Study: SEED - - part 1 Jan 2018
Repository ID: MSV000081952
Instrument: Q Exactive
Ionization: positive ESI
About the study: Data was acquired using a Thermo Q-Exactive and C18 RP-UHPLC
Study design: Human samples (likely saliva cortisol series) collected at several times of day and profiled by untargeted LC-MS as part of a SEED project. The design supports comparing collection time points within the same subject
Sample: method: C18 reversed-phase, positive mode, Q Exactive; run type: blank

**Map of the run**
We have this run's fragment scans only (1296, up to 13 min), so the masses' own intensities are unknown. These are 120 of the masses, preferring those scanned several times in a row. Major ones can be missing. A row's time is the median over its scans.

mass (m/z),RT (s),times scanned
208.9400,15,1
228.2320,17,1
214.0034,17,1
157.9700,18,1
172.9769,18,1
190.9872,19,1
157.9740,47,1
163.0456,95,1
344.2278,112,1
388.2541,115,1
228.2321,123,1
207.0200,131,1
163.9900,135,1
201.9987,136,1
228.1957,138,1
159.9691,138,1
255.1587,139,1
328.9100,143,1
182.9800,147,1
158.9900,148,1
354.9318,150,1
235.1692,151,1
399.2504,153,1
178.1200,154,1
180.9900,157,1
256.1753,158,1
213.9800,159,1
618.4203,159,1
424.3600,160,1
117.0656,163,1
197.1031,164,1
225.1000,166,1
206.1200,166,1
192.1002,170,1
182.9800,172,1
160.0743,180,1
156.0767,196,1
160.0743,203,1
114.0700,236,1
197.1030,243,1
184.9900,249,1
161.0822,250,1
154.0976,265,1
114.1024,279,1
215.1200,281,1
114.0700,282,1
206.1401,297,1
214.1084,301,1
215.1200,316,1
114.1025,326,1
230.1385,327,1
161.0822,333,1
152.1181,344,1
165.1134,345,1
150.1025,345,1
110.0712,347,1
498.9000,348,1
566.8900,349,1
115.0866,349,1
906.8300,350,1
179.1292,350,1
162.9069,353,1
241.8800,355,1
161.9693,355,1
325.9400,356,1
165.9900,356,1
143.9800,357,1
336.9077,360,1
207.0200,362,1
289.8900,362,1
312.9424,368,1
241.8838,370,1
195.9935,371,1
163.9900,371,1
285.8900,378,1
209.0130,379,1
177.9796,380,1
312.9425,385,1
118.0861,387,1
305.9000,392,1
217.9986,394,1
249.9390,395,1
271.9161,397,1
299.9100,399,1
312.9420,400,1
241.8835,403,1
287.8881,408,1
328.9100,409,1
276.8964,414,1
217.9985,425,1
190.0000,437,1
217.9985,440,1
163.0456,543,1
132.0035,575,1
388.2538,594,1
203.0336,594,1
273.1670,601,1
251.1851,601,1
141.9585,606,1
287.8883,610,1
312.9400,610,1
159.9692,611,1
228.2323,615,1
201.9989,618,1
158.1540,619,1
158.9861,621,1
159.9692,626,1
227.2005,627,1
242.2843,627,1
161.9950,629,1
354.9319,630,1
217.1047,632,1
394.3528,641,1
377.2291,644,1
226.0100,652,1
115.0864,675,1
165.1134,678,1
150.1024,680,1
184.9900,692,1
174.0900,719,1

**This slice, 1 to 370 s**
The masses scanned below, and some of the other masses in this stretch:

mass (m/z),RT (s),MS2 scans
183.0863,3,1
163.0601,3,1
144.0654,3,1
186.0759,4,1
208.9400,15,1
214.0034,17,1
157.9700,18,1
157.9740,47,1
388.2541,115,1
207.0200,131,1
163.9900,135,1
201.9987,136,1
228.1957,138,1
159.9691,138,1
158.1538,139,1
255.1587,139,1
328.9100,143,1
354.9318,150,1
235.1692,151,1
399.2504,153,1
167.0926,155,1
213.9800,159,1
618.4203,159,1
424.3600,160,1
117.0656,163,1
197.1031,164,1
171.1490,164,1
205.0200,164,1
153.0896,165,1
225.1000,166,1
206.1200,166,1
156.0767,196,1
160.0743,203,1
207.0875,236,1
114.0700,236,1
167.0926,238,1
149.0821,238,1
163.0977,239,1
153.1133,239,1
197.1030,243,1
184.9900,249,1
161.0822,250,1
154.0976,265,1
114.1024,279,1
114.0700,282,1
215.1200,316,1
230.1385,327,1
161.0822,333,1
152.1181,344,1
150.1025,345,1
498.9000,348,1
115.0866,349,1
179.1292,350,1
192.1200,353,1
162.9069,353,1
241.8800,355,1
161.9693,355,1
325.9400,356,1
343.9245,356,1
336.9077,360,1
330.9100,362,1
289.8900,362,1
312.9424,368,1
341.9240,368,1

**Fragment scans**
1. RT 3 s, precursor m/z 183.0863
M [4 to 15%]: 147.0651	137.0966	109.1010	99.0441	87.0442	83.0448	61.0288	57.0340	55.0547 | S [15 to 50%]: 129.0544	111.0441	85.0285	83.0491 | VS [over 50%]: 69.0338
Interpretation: Tentative: Mannitol (C6H14O6, [M+H]+), OCC(O)C(O)C(O)C(O)CO, or a close isomer.
Assigned peaks: m/z 55.0547 C4H7+ | m/z 57.0340 C3H5O+ | m/z 61.0288 C2H5O2+ | m/z 69.0338 C4H5O+ | m/z 83.0491 C5H7O+ | m/z 85.0285 C4H5O2+ | m/z 87.0442 C4H7O2+ | m/z 99.0441 C5H7O2+ | m/z 111.0441 C6H7O2+ | m/z 129.0544 C6H9O3+ (loss of 3 H2O) | m/z 147.0651 C6H11O4+ (loss of 2 H2O)

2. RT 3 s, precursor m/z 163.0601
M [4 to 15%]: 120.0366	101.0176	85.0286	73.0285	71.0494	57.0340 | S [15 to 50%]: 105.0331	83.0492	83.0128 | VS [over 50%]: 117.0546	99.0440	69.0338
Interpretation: The ion is C6H11O5+. Confidence 0.99.
Assigned peaks: m/z 57.0340 C3H5O+ | m/z 69.0338 C4H5O+ (loss of C2H6O4) | m/z 71.0494 C4H7O+ (loss of C2H4O4) | m/z 73.0285 C3H5O2+ (loss of C3H6O3) | m/z 83.0128 C4H3O2+ | m/z 83.0492 C5H7O+ (loss of CH4O4) | m/z 85.0286 C4H5O2+ (loss of C2H6O3) | m/z 99.0440 C5H7O2+ (loss of CH2O2 + H2O) | m/z 117.0546 C5H9O3+ (loss of CH2O2)

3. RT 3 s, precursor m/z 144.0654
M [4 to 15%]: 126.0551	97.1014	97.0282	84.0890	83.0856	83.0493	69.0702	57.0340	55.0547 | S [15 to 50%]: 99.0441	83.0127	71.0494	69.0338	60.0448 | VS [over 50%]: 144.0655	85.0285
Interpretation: The ion is C6H10NO3+. Confidence 0.93.
Assigned peaks: m/z 55.0547 C4H7+ (loss of C2H3NO3) | m/z 57.0340 C3H5O+ (loss of C3H5NO2) | m/z 60.0448 C2H6NO+ (loss of C4H4O2) | m/z 69.0338 C4H5O+ (loss of C2H5NO2) | m/z 69.0702 C5H9+ (loss of CHNO3) | m/z 71.0494 C4H7O+ (loss of C2H3NO2) | m/z 83.0127 C4H3O2+ (loss of C2H7NO) | m/z 83.0493 C5H7O+ (loss of CH3NO2) | m/z 85.0285 C4H5O2+ (loss of C2H5NO) | m/z 97.0282 C5H5O2+ (loss of CH5NO) | m/z 99.0441 C5H7O2+ (loss of CH3NO) | m/z 126.0551 C6H8NO2+ (loss of H2O) | m/z 144.0655 precursor

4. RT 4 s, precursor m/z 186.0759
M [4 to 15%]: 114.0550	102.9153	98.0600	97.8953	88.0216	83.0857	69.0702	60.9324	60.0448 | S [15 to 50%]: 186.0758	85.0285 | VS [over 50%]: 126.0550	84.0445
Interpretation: The ion is C8H12NO4+. Confidence 1.00.
Candidates for C8H13NO5 [M+H-H2O]+, with the chance of each: CC1=NC2C(O1)OC(CO)C(O)C2O, p=11% | 2-Acetamidoglucal, CC(=O)NC1=COC(CO)C(O)C1O, p=4% | CC(=O)NC1C2OCC(O2)C(O)C1O, p=4% | other, p=81%
Assigned peaks: m/z 60.0448 C2H6NO+ | m/z 69.0702 C5H9+ | m/z 83.0857 C6H11+ | m/z 84.0445 C4H6NO+ | m/z 85.0285 C4H5O2+ | m/z 98.0600 C5H8NO+ (loss of C3H4O3) | m/z 114.0550 C5H8NO2+ (loss of C3H4O2) | m/z 126.0550 C6H8NO2+ (loss of C2H4O2) | m/z 186.0758 precursor

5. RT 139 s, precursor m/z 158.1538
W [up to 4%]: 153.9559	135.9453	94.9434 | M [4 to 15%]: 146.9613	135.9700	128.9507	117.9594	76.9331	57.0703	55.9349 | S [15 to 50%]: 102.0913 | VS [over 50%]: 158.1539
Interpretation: Ion C9H20NO+, likely [M+H]+ of C9H19NO; structure open. Confidence 0.93.
Assigned peaks: m/z 57.0703 C4H9+ | m/z 102.0913 C5H12NO+ (loss of C4H8) | m/z 158.1539 precursor

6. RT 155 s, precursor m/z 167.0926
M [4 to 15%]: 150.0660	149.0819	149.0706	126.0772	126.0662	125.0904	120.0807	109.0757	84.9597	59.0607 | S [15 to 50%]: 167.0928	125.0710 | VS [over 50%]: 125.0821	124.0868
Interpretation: The ion is C7H11N4O+. Confidence 0.99.
Assigned peaks: m/z 59.0607 C2H7N2+ | m/z 109.0757 C6H9N2+ (loss of CH2N2O) | m/z 124.0868 C6H10N3+ (loss of HNCO) | m/z 125.0710 C6H9N2O+ (loss of CH2N2) | m/z 125.0821 C5H9N4+ (loss of C2H2O) | m/z 126.0662 C5H8N3O+ (loss of C2H3N) | m/z 149.0819 C7H9N4+ (loss of H2O) | m/z 150.0660 C7H8N3O+ (loss of NH3) | m/z 167.0928 precursor

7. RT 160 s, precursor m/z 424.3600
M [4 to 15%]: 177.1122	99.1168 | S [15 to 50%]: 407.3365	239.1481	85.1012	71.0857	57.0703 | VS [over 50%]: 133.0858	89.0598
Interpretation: [M+NH4]+ of C22H46O6: Laureth-5, CCCCCCCCCCCCOCCOCCOCCOCCOCCO, or an isomer much like it. Confidence 0.93.
Candidates for C22H46O6 [M+NH4]+, with the chance of each: Laureth-5, CCCCCCCCCCCCOCCOCCOCCOCCOCCO, p=34% | CCCCCC(C)CCCCCOCCOCCOCCOCCOCCO, p=7% | CCCCCCCCC(C)CCOCCOCCOCCOCCOCCO, p=6% | CCCCCCC(C)CCCCOCCOCCOCCOCCOCCO, p=3% | other, p=50%
Assigned peaks: m/z 57.0703 C4H9+ | m/z 71.0857 C5H11+ | m/z 85.1012 C6H13+ | m/z 99.1168 C7H15+ | m/z 239.1481 C10H23O6+ | m/z 407.3365 C22H47O6+ (loss of NH3)

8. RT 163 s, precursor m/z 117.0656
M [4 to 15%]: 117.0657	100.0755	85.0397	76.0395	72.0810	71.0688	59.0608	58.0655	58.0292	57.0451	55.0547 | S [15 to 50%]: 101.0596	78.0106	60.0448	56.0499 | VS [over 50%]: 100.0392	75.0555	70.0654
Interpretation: Ion C4H9N2O2+, likely [M+H]+ of C4H8N2O2; structure open. Confidence 0.89.
Candidates for C4H8N2O2 [M+H]+, with the chance of each: CC(=O)NNC(C)=O, p=11% | N-Acetylglycinamide, CC(=O)NCC(N)=O, p=4% | other, p=85%
Assigned peaks: m/z 56.0499 C3H6N+ (loss of CH3NO2) | m/z 57.0451 C2H5N2+ (loss of C2H4O2) | m/z 58.0292 C2H4NO+ (loss of C2H5NO) | m/z 58.0655 C3H8N+ (loss of CHNO2) | m/z 59.0608 C2H7N2+ (loss of C2H2O2) | m/z 60.0448 C2H6NO+ (loss of C2H3NO) | m/z 75.0555 C2H7N2O+ (loss of C2H2O) | m/z 76.0395 C2H6NO2+ (loss of C2H3N) | m/z 85.0397 C3H5N2O+ (loss of CH4O) | m/z 100.0392 C4H6NO2+ (loss of NH3) | m/z 117.0657 precursor

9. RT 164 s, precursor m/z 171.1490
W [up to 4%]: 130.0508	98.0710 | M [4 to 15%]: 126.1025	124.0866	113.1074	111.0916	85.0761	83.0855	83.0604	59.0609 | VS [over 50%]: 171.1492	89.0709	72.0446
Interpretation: [M+H]+ of C9H18N2O; a weak lead is 3-Cyclohexyl-1,1-dimethylurea, CN(C)C(=O)NC1CCCCC1 or something close to it. Confidence 0.56.
Candidates for C9H18N2O [M+H]+, with the chance of each: 3-Cyclohexyl-1,1-dimethylurea, CN(C)C(=O)NC1CCCCC1, p=32% | other, p=68%
Assigned peaks: m/z 59.0609 C2H7N2+ | m/z 72.0446 C3H6NO+ (loss of C6H13N) | m/z 83.0604 C4H7N2+ (loss of C5H12O) | m/z 83.0855 C6H11+ (loss of C3H8N2O) | m/z 85.0761 C4H9N2+ (loss of C5H10O) | m/z 89.0709 C3H9N2O+ (loss of C6H10) | m/z 111.0916 C6H11N2+ (loss of C3H8O) | m/z 113.1074 C6H13N2+ (loss of C3H6O) | m/z 171.1492 precursor

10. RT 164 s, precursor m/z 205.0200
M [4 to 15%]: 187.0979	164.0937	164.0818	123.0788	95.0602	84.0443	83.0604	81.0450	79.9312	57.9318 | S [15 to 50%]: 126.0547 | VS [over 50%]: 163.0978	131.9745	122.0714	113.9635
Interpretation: Likely inorganic or metal-containing ion. This scan alone may not settle the call. Confidence 0.78.

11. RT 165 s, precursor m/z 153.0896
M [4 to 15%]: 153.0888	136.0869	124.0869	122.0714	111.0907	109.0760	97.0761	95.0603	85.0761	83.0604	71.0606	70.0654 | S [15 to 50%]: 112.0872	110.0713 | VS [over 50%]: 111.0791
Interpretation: Losses from the precursor: C2H2O to 111.0791. Small ions: 136.0869 C7H10N3+, 124.0869 C6H10N3+, 110.0713 C5H8N3+, 97.0761 C5H9N2+, 95.0603 C5H7N2+, 85.0761 C4H9N2+, 83.0604 C4H7N2+. Formula: undetermined. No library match.

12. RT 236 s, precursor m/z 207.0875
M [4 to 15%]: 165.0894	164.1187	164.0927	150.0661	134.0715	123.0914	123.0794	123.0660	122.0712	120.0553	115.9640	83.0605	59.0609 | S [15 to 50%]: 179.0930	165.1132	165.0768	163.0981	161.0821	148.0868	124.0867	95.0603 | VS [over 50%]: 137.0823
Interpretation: Tentative composition C9H11N4O2+. Confidence 0.81.
Assigned peaks: m/z 59.0609 C2H7N2+ | m/z 83.0605 C4H7N2+ | m/z 95.0603 C5H7N2+ | m/z 120.0553 C6H6N3+ (loss of C3H5NO2) | m/z 122.0712 C6H8N3+ (loss of C3H3NO2) | m/z 123.0660 C5H7N4+ (loss of C4H4O2) | m/z 123.0914 C7H11N2+ (loss of C2N2O2) | m/z 124.0867 C6H10N3+ (loss of C3HNO2) | m/z 134.0715 C7H8N3+ (loss of C2H3NO2) | m/z 137.0823 C6H9N4+ (loss of C3H2O2) | m/z 148.0868 C8H10N3+ (loss of CHNO2) | m/z 150.0661 C7H8N3O+ (loss of C2H3NO) | m/z 161.0821 C8H9N4+ (loss of CH2O2) | m/z 163.0981 C8H11N4+ (loss of CO2) | m/z 165.0768 C7H9N4O+ (loss of C2H2O) | m/z 179.0930 C8H11N4O+ (loss of CO)

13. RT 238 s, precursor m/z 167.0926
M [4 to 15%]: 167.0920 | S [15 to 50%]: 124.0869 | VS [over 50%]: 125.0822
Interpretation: Ion C7H11N4O+, likely [M+H]+ of C7H10N4O; structure open. Confidence 0.95. Class: Organonitrogen compounds.
Candidates for C7H10N4O [M+H]+, with the chance of each: CC(=O)Nc1nc(C)nc(C)n1 (in silico), p=6% | CC(=O)Nc1nnc(C)c(C)n1 (in silico), p=5% | N-[6-(methylamino)pyrimidin-4-yl]acetamide, CNc1cc(NC(C)=O)ncn1, p=4% | other, p=85%
Assigned peaks: m/z 124.0869 C6H10N3+ (loss of HNCO) | m/z 125.0822 C5H9N4+ (loss of C2H2O) | m/z 167.0920 precursor

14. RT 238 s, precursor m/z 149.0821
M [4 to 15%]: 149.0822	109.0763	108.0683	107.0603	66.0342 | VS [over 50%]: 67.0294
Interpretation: The ion is C7H9N4+. Confidence 1.00.
Assigned peaks: m/z 66.0342 C4H4N+ (loss of C3H5N3) | m/z 67.0294 C3H3N2+ (loss of C4H6N2) | m/z 107.0603 C6H7N2+ (loss of CH2N2) | m/z 108.0683 C6H8N2+• | m/z 109.0763 C6H9N2+ (loss of CN2) | m/z 149.0822 precursor

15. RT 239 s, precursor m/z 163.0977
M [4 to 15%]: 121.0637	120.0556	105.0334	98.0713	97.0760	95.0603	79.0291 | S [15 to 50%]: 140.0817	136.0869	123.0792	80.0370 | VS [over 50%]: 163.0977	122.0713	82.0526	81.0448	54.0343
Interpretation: The ion is C8H11N4+. Confidence 1.00.
Assigned peaks: m/z 54.0343 C3H4N+ | m/z 79.0291 C4H3N2+ (loss of C4H8N2) | m/z 80.0370 C4H4N2+• | m/z 81.0448 C4H5N2+ (loss of C4H6N2) | m/z 95.0603 C5H7N2+ (loss of C3H4N2) | m/z 97.0760 C5H9N2+ (loss of C3H2N2) | m/z 98.0713 C4H8N3+ (loss of C4H3N) | m/z 120.0556 C6H6N3+ (loss of C2H5N) | m/z 121.0637 C6H7N3+• | m/z 122.0713 C6H8N3+ (loss of C2H3N) | m/z 123.0792 C6H9N3+• | m/z 136.0869 C7H10N3+ (loss of HCN) | m/z 163.0977 precursor

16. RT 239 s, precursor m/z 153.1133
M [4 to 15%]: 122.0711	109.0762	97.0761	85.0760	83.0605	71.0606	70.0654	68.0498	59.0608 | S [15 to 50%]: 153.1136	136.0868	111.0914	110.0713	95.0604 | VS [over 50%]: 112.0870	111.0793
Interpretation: The ion is C7H13N4+. Confidence 0.98.
Assigned peaks: m/z 59.0608 C2H7N2+ (loss of C5H6N2) | m/z 68.0498 C4H6N+ (loss of C3H7N3) | m/z 70.0654 C4H8N+ (loss of C3H5N3) | m/z 71.0606 C3H7N2+ (loss of C4H6N2) | m/z 83.0605 C4H7N2+ (loss of C3H6N2) | m/z 85.0760 C4H9N2+ (loss of C3H4N2) | m/z 95.0604 C5H7N2+ (loss of C2H6N2) | m/z 97.0761 C5H9N2+ (loss of C2H4N2) | m/z 109.0762 C6H9N2+ (loss of CH4N2) | m/z 110.0713 C5H8N3+ (loss of C2H5N) | m/z 111.0914 C6H11N2+ (loss of CH2N2) | m/z 112.0870 C5H10N3+ (loss of C2H3N) | m/z 122.0711 C6H8N3+ (loss of CH5N) | m/z 136.0868 C7H10N3+ (loss of NH3) | m/z 153.1136 precursor

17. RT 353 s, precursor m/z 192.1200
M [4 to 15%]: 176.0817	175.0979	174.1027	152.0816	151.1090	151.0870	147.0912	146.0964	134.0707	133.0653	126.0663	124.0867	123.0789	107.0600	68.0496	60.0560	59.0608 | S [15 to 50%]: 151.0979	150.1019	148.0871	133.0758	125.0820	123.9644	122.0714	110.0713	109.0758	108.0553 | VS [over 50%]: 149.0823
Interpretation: Small ions: 125.0820 C5H9N4+, 124.0867 C6H10N3+, 110.0713 C5H8N3+, 109.0758 C6H9N2+. Formula: undetermined. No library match.

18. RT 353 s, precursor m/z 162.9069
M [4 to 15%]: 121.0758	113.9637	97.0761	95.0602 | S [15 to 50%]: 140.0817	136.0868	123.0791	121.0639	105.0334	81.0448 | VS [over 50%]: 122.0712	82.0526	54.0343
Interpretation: Formula: undetermined. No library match.

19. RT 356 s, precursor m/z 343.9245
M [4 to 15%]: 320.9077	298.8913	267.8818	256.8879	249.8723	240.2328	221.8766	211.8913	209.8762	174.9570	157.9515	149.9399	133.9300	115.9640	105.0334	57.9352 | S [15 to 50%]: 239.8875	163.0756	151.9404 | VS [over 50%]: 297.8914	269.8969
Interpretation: Likely inorganic or metal-containing ion. Confidence 0.80.

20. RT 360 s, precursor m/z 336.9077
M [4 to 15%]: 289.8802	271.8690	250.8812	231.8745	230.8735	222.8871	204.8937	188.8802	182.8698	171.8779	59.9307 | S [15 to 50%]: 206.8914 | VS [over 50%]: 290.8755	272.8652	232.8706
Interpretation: Likely inorganic or metal-containing ion. Confidence 0.80.

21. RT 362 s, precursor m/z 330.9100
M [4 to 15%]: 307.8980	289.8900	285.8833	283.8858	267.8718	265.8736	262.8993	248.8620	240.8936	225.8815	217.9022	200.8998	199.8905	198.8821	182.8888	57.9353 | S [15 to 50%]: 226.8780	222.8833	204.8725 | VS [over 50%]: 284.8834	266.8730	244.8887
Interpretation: Likely inorganic or metal-containing ion. Confidence 0.80.

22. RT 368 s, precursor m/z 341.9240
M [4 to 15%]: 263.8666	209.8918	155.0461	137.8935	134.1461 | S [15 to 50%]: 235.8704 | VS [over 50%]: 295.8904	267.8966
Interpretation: Likely inorganic or metal-containing ion. Confidence 0.80.

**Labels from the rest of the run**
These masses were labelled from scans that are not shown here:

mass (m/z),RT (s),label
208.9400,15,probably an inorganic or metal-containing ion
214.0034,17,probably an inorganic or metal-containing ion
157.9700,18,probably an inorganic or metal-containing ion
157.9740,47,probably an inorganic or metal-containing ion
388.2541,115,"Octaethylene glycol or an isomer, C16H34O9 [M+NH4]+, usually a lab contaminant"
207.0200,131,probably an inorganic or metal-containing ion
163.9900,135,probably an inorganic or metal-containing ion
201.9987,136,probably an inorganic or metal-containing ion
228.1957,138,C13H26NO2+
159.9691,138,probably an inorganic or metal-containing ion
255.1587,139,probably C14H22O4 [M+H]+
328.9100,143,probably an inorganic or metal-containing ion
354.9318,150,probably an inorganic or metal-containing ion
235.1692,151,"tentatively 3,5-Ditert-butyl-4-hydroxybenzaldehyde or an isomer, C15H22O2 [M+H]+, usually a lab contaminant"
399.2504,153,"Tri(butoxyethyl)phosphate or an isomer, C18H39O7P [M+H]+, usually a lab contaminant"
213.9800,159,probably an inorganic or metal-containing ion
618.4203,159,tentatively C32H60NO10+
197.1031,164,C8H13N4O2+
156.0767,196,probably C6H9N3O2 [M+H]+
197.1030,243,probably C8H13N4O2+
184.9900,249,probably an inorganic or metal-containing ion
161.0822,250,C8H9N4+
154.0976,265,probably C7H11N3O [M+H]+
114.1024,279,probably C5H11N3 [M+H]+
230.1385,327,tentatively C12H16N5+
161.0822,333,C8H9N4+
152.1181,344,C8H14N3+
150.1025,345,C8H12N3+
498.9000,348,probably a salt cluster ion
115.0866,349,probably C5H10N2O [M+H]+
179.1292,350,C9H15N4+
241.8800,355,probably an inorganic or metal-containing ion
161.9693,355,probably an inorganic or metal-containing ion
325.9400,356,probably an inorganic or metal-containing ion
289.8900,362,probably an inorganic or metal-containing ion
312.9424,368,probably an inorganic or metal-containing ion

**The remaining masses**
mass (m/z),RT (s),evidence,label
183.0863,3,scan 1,"tentatively Mannitol or an isomer, C6H14O6 [M+H]+"
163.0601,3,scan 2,C6H11O5+
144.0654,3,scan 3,C6H10NO3+
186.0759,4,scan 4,C8H12NO4+
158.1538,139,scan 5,probably C9H19NO [M+H]+
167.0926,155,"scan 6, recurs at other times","C7H11N4O+ (perhaps background, or a peak's tail)"
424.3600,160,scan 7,"Laureth-5 or an isomer, C22H46O6 [M+NH4]+, usually a lab contaminant"
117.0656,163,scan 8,probably C4H8N2O2 [M+H]+
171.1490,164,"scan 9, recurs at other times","tentatively 3-Cyclohexyl-1,1-dimethylurea or an isomer, C9H18N2O [M+H]+ (perhaps background, or a peak's tail)"
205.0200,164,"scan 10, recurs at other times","probably an inorganic or metal-containing ion (perhaps background, or a peak's tail)"
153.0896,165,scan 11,no label
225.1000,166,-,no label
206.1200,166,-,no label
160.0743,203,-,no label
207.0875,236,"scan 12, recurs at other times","tentatively C9H11N4O2+ (perhaps background, or a peak's tail)"
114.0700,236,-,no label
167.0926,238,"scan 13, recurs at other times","probably C7H10N4O [M+H]+ (perhaps background, or a peak's tail)"
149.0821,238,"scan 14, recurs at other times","C7H9N4+ (perhaps background, or a peak's tail)"
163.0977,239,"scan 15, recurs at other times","C8H11N4+ (perhaps background, or a peak's tail)"
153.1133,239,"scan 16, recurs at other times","C7H13N4+ (perhaps background, or a peak's tail)"
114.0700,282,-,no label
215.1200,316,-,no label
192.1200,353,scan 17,no label
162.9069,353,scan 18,no label
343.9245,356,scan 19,probably an inorganic or metal-containing ion
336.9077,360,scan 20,probably an inorganic or metal-containing ion
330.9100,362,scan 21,probably an inorganic or metal-containing ion
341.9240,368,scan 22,probably an inorganic or metal-containing ion